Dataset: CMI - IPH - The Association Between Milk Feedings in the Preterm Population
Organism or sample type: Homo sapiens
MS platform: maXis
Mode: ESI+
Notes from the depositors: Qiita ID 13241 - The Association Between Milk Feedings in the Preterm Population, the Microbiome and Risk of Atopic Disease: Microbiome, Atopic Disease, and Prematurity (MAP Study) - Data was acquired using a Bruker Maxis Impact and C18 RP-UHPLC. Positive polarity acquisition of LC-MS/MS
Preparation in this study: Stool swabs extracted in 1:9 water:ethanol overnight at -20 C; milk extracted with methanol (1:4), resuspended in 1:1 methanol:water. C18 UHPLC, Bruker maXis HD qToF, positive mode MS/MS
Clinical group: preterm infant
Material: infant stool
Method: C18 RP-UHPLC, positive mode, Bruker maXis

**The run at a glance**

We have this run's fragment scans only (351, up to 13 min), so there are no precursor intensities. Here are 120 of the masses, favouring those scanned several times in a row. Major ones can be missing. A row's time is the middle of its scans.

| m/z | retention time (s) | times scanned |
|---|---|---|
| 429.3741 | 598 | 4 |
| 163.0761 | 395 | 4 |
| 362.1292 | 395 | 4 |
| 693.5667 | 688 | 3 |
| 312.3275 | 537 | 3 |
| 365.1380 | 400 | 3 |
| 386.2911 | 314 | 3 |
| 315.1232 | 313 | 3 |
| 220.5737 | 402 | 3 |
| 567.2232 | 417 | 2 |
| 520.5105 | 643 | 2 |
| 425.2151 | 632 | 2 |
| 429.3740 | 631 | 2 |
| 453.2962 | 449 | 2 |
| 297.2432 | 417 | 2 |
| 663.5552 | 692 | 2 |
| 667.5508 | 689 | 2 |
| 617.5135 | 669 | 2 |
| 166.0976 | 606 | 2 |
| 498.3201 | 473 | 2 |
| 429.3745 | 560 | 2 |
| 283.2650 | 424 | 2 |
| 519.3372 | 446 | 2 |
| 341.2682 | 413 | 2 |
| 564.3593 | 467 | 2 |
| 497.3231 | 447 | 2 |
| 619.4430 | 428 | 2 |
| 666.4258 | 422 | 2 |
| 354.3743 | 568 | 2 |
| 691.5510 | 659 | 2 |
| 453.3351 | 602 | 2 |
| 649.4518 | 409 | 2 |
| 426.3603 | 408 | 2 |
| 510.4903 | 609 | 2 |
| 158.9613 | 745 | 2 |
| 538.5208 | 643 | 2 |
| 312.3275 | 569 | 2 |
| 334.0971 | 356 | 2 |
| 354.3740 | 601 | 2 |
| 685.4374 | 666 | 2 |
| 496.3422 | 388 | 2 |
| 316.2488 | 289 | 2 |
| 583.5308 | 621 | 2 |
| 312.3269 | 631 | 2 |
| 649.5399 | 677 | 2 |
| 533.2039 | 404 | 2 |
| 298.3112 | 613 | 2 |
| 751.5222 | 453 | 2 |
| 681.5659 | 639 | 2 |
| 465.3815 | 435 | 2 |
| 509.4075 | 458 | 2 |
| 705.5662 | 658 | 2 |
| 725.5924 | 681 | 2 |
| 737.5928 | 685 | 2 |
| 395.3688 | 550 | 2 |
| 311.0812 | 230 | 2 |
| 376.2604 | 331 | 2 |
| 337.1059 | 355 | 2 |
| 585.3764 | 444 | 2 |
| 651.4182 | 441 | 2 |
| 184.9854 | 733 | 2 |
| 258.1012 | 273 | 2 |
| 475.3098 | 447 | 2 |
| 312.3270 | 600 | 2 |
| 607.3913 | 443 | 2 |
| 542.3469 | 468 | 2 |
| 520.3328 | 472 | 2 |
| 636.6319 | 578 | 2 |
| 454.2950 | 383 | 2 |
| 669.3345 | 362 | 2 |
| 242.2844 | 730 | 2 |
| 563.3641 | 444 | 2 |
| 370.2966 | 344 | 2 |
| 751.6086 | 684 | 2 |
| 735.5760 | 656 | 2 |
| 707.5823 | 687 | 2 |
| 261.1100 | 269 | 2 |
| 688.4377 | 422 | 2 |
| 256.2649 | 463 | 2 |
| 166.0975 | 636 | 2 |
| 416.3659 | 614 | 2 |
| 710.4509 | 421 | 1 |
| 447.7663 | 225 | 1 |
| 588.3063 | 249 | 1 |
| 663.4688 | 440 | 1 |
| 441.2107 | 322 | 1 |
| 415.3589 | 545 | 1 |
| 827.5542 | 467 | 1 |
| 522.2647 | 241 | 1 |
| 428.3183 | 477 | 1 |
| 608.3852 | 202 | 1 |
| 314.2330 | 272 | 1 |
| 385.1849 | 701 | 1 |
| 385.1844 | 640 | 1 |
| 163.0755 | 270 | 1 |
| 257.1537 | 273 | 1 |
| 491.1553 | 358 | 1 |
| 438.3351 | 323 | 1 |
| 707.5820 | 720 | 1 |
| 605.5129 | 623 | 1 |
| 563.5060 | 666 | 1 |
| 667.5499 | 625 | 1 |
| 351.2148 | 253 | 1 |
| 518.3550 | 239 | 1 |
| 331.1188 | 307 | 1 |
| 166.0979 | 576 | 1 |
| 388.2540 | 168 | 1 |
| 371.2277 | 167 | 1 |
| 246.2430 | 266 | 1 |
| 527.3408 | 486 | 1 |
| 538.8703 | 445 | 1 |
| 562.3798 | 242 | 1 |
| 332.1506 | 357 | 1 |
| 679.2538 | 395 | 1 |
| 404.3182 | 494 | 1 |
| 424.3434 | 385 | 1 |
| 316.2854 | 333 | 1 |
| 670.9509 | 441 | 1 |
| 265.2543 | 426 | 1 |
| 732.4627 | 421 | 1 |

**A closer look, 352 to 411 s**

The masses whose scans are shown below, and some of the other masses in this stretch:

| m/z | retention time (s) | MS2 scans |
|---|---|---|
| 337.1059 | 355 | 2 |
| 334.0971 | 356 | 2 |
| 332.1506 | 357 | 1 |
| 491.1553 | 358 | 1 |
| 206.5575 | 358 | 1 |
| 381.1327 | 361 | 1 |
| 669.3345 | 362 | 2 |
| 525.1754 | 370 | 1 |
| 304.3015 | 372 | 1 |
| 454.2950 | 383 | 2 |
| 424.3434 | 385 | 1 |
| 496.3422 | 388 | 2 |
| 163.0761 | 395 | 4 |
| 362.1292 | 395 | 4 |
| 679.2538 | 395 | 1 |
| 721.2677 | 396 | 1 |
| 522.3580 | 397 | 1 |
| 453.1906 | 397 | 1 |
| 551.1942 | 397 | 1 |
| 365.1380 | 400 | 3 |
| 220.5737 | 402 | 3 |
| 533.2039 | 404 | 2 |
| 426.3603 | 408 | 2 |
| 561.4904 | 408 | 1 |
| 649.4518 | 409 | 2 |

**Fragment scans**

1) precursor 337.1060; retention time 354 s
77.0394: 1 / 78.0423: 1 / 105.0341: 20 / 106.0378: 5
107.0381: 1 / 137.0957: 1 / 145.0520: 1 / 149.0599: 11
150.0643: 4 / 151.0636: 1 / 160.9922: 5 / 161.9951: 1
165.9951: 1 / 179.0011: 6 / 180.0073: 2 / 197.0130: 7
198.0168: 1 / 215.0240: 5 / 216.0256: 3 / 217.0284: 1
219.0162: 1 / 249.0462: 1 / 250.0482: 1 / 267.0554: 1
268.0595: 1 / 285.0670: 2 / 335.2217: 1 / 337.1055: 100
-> [M+Na]+ of C18H18O5, probably Diethylene glycol dibenzoate, O=C(OCCOCCOC(=O)c1ccccc1)c1ccccc1.

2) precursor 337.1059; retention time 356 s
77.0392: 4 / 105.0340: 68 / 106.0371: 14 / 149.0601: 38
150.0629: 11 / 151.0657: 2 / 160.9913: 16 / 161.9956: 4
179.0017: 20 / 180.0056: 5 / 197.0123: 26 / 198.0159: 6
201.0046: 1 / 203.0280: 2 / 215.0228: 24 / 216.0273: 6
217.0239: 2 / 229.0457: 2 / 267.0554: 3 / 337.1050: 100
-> [M+Na]+ of C18H18O5, probably Diethylene glycol dibenzoate, O=C(OCCOCCOC(=O)c1ccccc1)c1ccccc1.

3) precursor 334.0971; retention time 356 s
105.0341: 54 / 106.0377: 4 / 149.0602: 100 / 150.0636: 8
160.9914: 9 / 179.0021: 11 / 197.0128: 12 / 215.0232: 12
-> Candidate ion formulas, none certain: C15H17N3O4P+, score 0.08.

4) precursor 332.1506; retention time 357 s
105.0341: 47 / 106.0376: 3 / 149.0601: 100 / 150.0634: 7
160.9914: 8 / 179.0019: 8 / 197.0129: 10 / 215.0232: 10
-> Appears at about the same time as scan 1, and together they fit one molecule, C18H18O5, as [M+Na]+ there and [M+NH4]+ here. Likely Diethylene glycol dibenzoate, O=C(OCCOCCOC(=O)c1ccccc1)c1ccccc1 or a close isomer (C18H18O5, [M+NH4]+). Estimated probability 0.86. Class: Benzene and substituted derivatives.
Chance of each structure for C18H18O5 [M+NH4]+: Diethylene glycol dibenzoate, O=C(OCCOCCOC(=O)c1ccccc1)c1ccccc1, p=0.47 | none of these, p=0.53
Peak assignments: 105.0341: C7H5O+ | 149.0601: C9H9O2+ (C9H13NO3 lost)

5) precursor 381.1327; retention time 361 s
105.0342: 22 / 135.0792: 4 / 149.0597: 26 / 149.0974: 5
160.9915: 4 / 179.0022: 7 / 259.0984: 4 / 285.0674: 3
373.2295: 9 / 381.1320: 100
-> [M+Na]+ of C20H22O6, probably Triethylene glycol dibenzoate, O=C(OCCOCCOCCOC(=O)c1ccccc1)c1ccccc1. Estimated probability 0.84. Class: Benzene and substituted derivatives. A better scan would help confirm this.
Chance of each structure for C20H22O6 [M+Na]+: Triethylene glycol dibenzoate, O=C(OCCOCCOCCOC(=O)c1ccccc1)c1ccccc1, p=0.84 | none of these, p=0.16
Peak assignments: 105.0342: C7H5O+ benzoyl | 135.0792: C7H12NaO+ | 149.0597: C9H9O2+ (piece *CCOC(=O)c1ccccc1) | 149.0974: C10H13O+ | 259.0984: C15H15O4+ (C5H7NaO2 lost) | 381.1320: precursor

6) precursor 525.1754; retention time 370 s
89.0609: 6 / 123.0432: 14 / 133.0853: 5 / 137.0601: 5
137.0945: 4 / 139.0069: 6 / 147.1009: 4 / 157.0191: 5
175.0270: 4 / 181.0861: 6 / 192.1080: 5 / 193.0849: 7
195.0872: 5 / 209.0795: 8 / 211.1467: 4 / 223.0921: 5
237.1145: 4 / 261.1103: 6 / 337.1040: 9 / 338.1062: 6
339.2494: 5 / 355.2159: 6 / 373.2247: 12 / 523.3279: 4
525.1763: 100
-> Likely formula C26H30O10 ([M+Na]+, ion C26H30NaO10+). Another ion of the same compound would help confirm this. Estimated probability 0.85.
Peak assignments: 89.0609: C4H9O2+ | 133.0853: C6H13O3+ | 137.0601: C8H9O2+ | 137.0945: C7H14NaO+ | 147.1009: C7H15O3+ | 181.0861: C10H13O3+ | 193.0849: C9H14NaO3+ | 195.0872: C7H15O6+ | 209.0795: C9H14NaO4+ | 237.1145: C13H17O4+ | 261.1103: C13H18NaO4+ | 337.1040: C18H18NaO5+ (C8H12O5 lost) | 525.1763: precursor

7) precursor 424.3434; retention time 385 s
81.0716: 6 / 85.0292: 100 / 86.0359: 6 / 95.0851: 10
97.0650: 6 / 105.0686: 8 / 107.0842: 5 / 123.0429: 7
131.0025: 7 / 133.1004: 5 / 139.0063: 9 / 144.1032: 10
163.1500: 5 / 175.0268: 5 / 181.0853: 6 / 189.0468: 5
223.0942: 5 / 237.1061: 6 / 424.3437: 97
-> Tentative composition C25H46NO4+. A better scan would help confirm this. Estimated probability 0.84.
Peak assignments: 85.0292: C4H5O2+ | 95.0851: C7H11+ | 97.0650: C6H9O+ | 144.1032: C7H14NO2+ | 181.0853: C10H13O3+ | 424.3437: precursor

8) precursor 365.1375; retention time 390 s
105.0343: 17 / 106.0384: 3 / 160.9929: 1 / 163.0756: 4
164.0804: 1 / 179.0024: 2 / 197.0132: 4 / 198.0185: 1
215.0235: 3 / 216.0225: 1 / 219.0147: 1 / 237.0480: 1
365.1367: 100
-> Tentatively Di(propylene glycol) dibenzoate, CC(COCC(C)OC(=O)c1ccccc1)OC(=O)c1ccccc1 (C20H22O5, [M+Na]+). Estimated probability 0.55.
Chance of each structure for C20H22O5 [M+Na]+: Di(propylene glycol) dibenzoate, CC(COCC(C)OC(=O)c1ccccc1)OC(=O)c1ccccc1, p=0.55 | 2-(2-benzoyloxypropoxy)propyl benzoate, CC(COC(=O)c1ccccc1)OCC(C)OC(=O)c1ccccc1, p=0.16 | 2-(1-benzoyloxypropan-2-yloxy)propyl benzoate, CC(COC(=O)c1ccccc1)OC(C)COC(=O)c1ccccc1, p=0.07 | none of these, p=0.22
Peak assignments: 105.0343: C7H5O+ | 163.0756: C10H11O2+ | 365.1367: precursor

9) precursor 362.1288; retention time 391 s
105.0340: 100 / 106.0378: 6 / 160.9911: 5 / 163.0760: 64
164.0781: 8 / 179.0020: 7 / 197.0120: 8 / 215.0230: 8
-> Candidate ion formulas, none certain: C18H21ClN3O3+, score 0.13.

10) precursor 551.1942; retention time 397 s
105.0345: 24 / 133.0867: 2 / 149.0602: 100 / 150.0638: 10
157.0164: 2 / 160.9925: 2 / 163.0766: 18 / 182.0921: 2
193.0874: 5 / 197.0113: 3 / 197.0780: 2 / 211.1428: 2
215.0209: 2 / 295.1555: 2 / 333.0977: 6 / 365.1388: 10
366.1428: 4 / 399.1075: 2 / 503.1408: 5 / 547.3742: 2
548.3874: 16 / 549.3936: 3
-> Likely formula C30H30O10 ([M+H]+, ion C30H31O10+). Estimated probability 0.82.
Chance of each structure for C30H30O10 [M+H]+: O=C(OCCOCCOC(=O)c1ccccc1C(=O)OCCOCCOC(=O)c1ccccc1)c1ccccc1 (in silico), p=0.19 | none of these, p=0.81
Peak assignments: 105.0345: C7H5O+ | 149.0602: C9H9O2+ | 163.0766: C10H11O2+ | 193.0874: C11H13O3+ | 333.0977: C17H17O7+ | 365.1388: C22H21O5+ (C8H10O5 lost)

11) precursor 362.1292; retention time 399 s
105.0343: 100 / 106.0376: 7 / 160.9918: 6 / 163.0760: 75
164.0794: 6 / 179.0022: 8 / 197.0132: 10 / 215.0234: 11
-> Unassigned.

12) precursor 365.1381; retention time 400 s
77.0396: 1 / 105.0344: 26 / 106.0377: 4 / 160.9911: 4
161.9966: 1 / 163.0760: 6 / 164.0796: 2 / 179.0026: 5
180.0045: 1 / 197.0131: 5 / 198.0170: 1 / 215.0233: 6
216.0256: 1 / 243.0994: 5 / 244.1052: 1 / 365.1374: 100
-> Tentatively Di(propylene glycol) dibenzoate, CC(COCC(C)OC(=O)c1ccccc1)OC(=O)c1ccccc1 (C20H22O5, [M+Na]+). Estimated probability 0.55. Class: Benzene and substituted derivatives.
Chance of each structure for C20H22O5 [M+Na]+: Di(propylene glycol) dibenzoate, CC(COCC(C)OC(=O)c1ccccc1)OC(=O)c1ccccc1, p=0.55 | 2-(2-benzoyloxypropoxy)propyl benzoate, CC(COC(=O)c1ccccc1)OCC(C)OC(=O)c1ccccc1, p=0.16 | 2-(1-benzoyloxypropan-2-yloxy)propyl benzoate, CC(COC(=O)c1ccccc1)OC(C)COC(=O)c1ccccc1, p=0.07 | none of these, p=0.22
Peak assignments: 105.0344: C7H5O+ | 163.0760: C10H11O2+ | 243.0994: C13H16NaO3+ (C7H6O2 lost) | 365.1374: precursor

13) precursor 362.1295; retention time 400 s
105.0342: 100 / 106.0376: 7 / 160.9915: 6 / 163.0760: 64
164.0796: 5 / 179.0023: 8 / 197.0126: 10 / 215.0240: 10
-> Unknown.

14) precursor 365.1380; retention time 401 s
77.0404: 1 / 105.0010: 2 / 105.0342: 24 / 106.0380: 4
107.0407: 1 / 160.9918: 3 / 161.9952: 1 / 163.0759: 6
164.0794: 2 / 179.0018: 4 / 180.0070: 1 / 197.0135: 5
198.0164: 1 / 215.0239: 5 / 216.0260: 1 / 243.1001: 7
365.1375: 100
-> Tentatively Di(propylene glycol) dibenzoate, CC(COCC(C)OC(=O)c1ccccc1)OC(=O)c1ccccc1 (C20H22O5, [M+Na]+). Estimated probability 0.55. Class: Benzene and substituted derivatives.
Chance of each structure for C20H22O5 [M+Na]+: Di(propylene glycol) dibenzoate, CC(COCC(C)OC(=O)c1ccccc1)OC(=O)c1ccccc1, p=0.55 | 2-(2-benzoyloxypropoxy)propyl benzoate, CC(COC(=O)c1ccccc1)OCC(C)OC(=O)c1ccccc1, p=0.16 | 2-(1-benzoyloxypropan-2-yloxy)propyl benzoate, CC(COC(=O)c1ccccc1)OC(C)COC(=O)c1ccccc1, p=0.07 | none of these, p=0.22
Peak assignments: 105.0342: C7H5O+ | 163.0759: C10H11O2+ | 243.1001: C13H16NaO3+ (C7H6O2 lost) | 365.1375: precursor

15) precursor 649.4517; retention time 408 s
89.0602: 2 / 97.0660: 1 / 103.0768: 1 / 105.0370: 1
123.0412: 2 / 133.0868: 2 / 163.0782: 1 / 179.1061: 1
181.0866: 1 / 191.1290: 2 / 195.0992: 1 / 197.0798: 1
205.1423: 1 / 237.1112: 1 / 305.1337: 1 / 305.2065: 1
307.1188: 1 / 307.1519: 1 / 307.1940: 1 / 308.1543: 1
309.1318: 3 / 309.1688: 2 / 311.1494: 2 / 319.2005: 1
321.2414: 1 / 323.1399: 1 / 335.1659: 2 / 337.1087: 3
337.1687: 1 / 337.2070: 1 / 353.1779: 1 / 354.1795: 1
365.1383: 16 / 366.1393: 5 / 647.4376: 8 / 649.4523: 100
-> Low-mass fragments fit 103.0768 C5H11O2+, 89.0602 C4H9O2+.

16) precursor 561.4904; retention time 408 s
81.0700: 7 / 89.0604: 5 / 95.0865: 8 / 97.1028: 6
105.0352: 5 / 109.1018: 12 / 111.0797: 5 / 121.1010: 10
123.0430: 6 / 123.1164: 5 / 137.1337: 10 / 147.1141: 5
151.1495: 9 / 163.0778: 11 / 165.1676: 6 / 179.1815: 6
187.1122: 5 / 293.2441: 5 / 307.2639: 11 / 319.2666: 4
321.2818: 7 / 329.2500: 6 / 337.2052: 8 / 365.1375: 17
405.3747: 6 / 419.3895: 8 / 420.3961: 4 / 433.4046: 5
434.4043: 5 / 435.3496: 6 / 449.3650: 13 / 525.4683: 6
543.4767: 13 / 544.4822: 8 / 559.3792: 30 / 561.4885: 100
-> Tentative composition C36H65O4+. Estimated probability 0.57.
Peak assignments: 81.0700: C6H9+ | 95.0865: C7H11+ | 109.1018: C8H13+ | 111.0797: C7H11O+ | 121.1010: C9H13+ | 123.1164: C9H15+ | 137.1337: C10H17+ | 151.1495: C11H19+ | 187.1122: C13H15O+ | 307.2639: C20H35O2+ | 319.2666: C21H35O2+ | 321.2818: C21H37O2+ | 405.3747: C27H49O2+ (C9H16O2 lost) | 419.3895: C28H51O2+ (C8H14O2 lost) | 433.4046: C29H53O2+ (C7H12O2 lost) | 435.3496: C27H47O4+ (C9H18 lost) | 449.3650: C28H49O4+ (C8H16 lost) | 525.4683: C36H61O2+ (2 H2O lost) | 543.4767: C36H63O3+ (H2O lost) | 561.4885: precursor

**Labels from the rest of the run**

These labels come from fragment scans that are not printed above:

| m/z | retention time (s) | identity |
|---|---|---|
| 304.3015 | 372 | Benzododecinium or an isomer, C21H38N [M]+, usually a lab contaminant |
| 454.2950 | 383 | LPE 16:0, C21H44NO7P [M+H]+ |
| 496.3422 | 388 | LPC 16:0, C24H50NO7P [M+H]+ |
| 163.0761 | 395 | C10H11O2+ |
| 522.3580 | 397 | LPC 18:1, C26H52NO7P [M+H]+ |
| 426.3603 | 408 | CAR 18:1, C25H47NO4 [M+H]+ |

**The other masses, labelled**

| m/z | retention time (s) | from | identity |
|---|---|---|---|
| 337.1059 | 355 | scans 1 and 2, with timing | probably [M+Na]+ of the molecule that gives 332.1506 (likely Diethylene glycol dibenzoate or an isomer), usually a lab contaminant |
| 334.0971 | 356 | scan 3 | unknown |
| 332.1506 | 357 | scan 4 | likely Diethylene glycol dibenzoate or an isomer, C18H18O5 [M+NH4]+, usually a lab contaminant |
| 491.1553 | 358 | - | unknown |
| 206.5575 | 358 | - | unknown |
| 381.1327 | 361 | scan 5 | likely Triethylene glycol dibenzoate, C20H22O6 [M+Na]+, usually a lab contaminant |
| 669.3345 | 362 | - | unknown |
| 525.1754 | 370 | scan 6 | probably C26H30O10 [M+Na]+ |
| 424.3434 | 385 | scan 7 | tentatively C25H46NO4+ |
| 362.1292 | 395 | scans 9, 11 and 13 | unknown |
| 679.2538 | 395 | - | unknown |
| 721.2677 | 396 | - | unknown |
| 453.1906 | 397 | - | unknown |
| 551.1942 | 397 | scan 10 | probably C30H30O10 [M+H]+ |
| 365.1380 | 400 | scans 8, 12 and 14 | tentatively Di(propylene glycol) dibenzoate, C20H22O5 [M+Na]+, usually a lab contaminant |
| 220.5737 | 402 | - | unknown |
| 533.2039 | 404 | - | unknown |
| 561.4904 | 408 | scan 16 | tentatively C36H65O4+ |
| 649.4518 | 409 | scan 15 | unknown |

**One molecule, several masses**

- At 357 s, 2 masses probably come from one molecule, likely Diethylene glycol dibenzoate or an isomer (C18H18O5), usually a lab contaminant: 332.1506 [M+NH4]+ and 337.1059 [M+Na]+.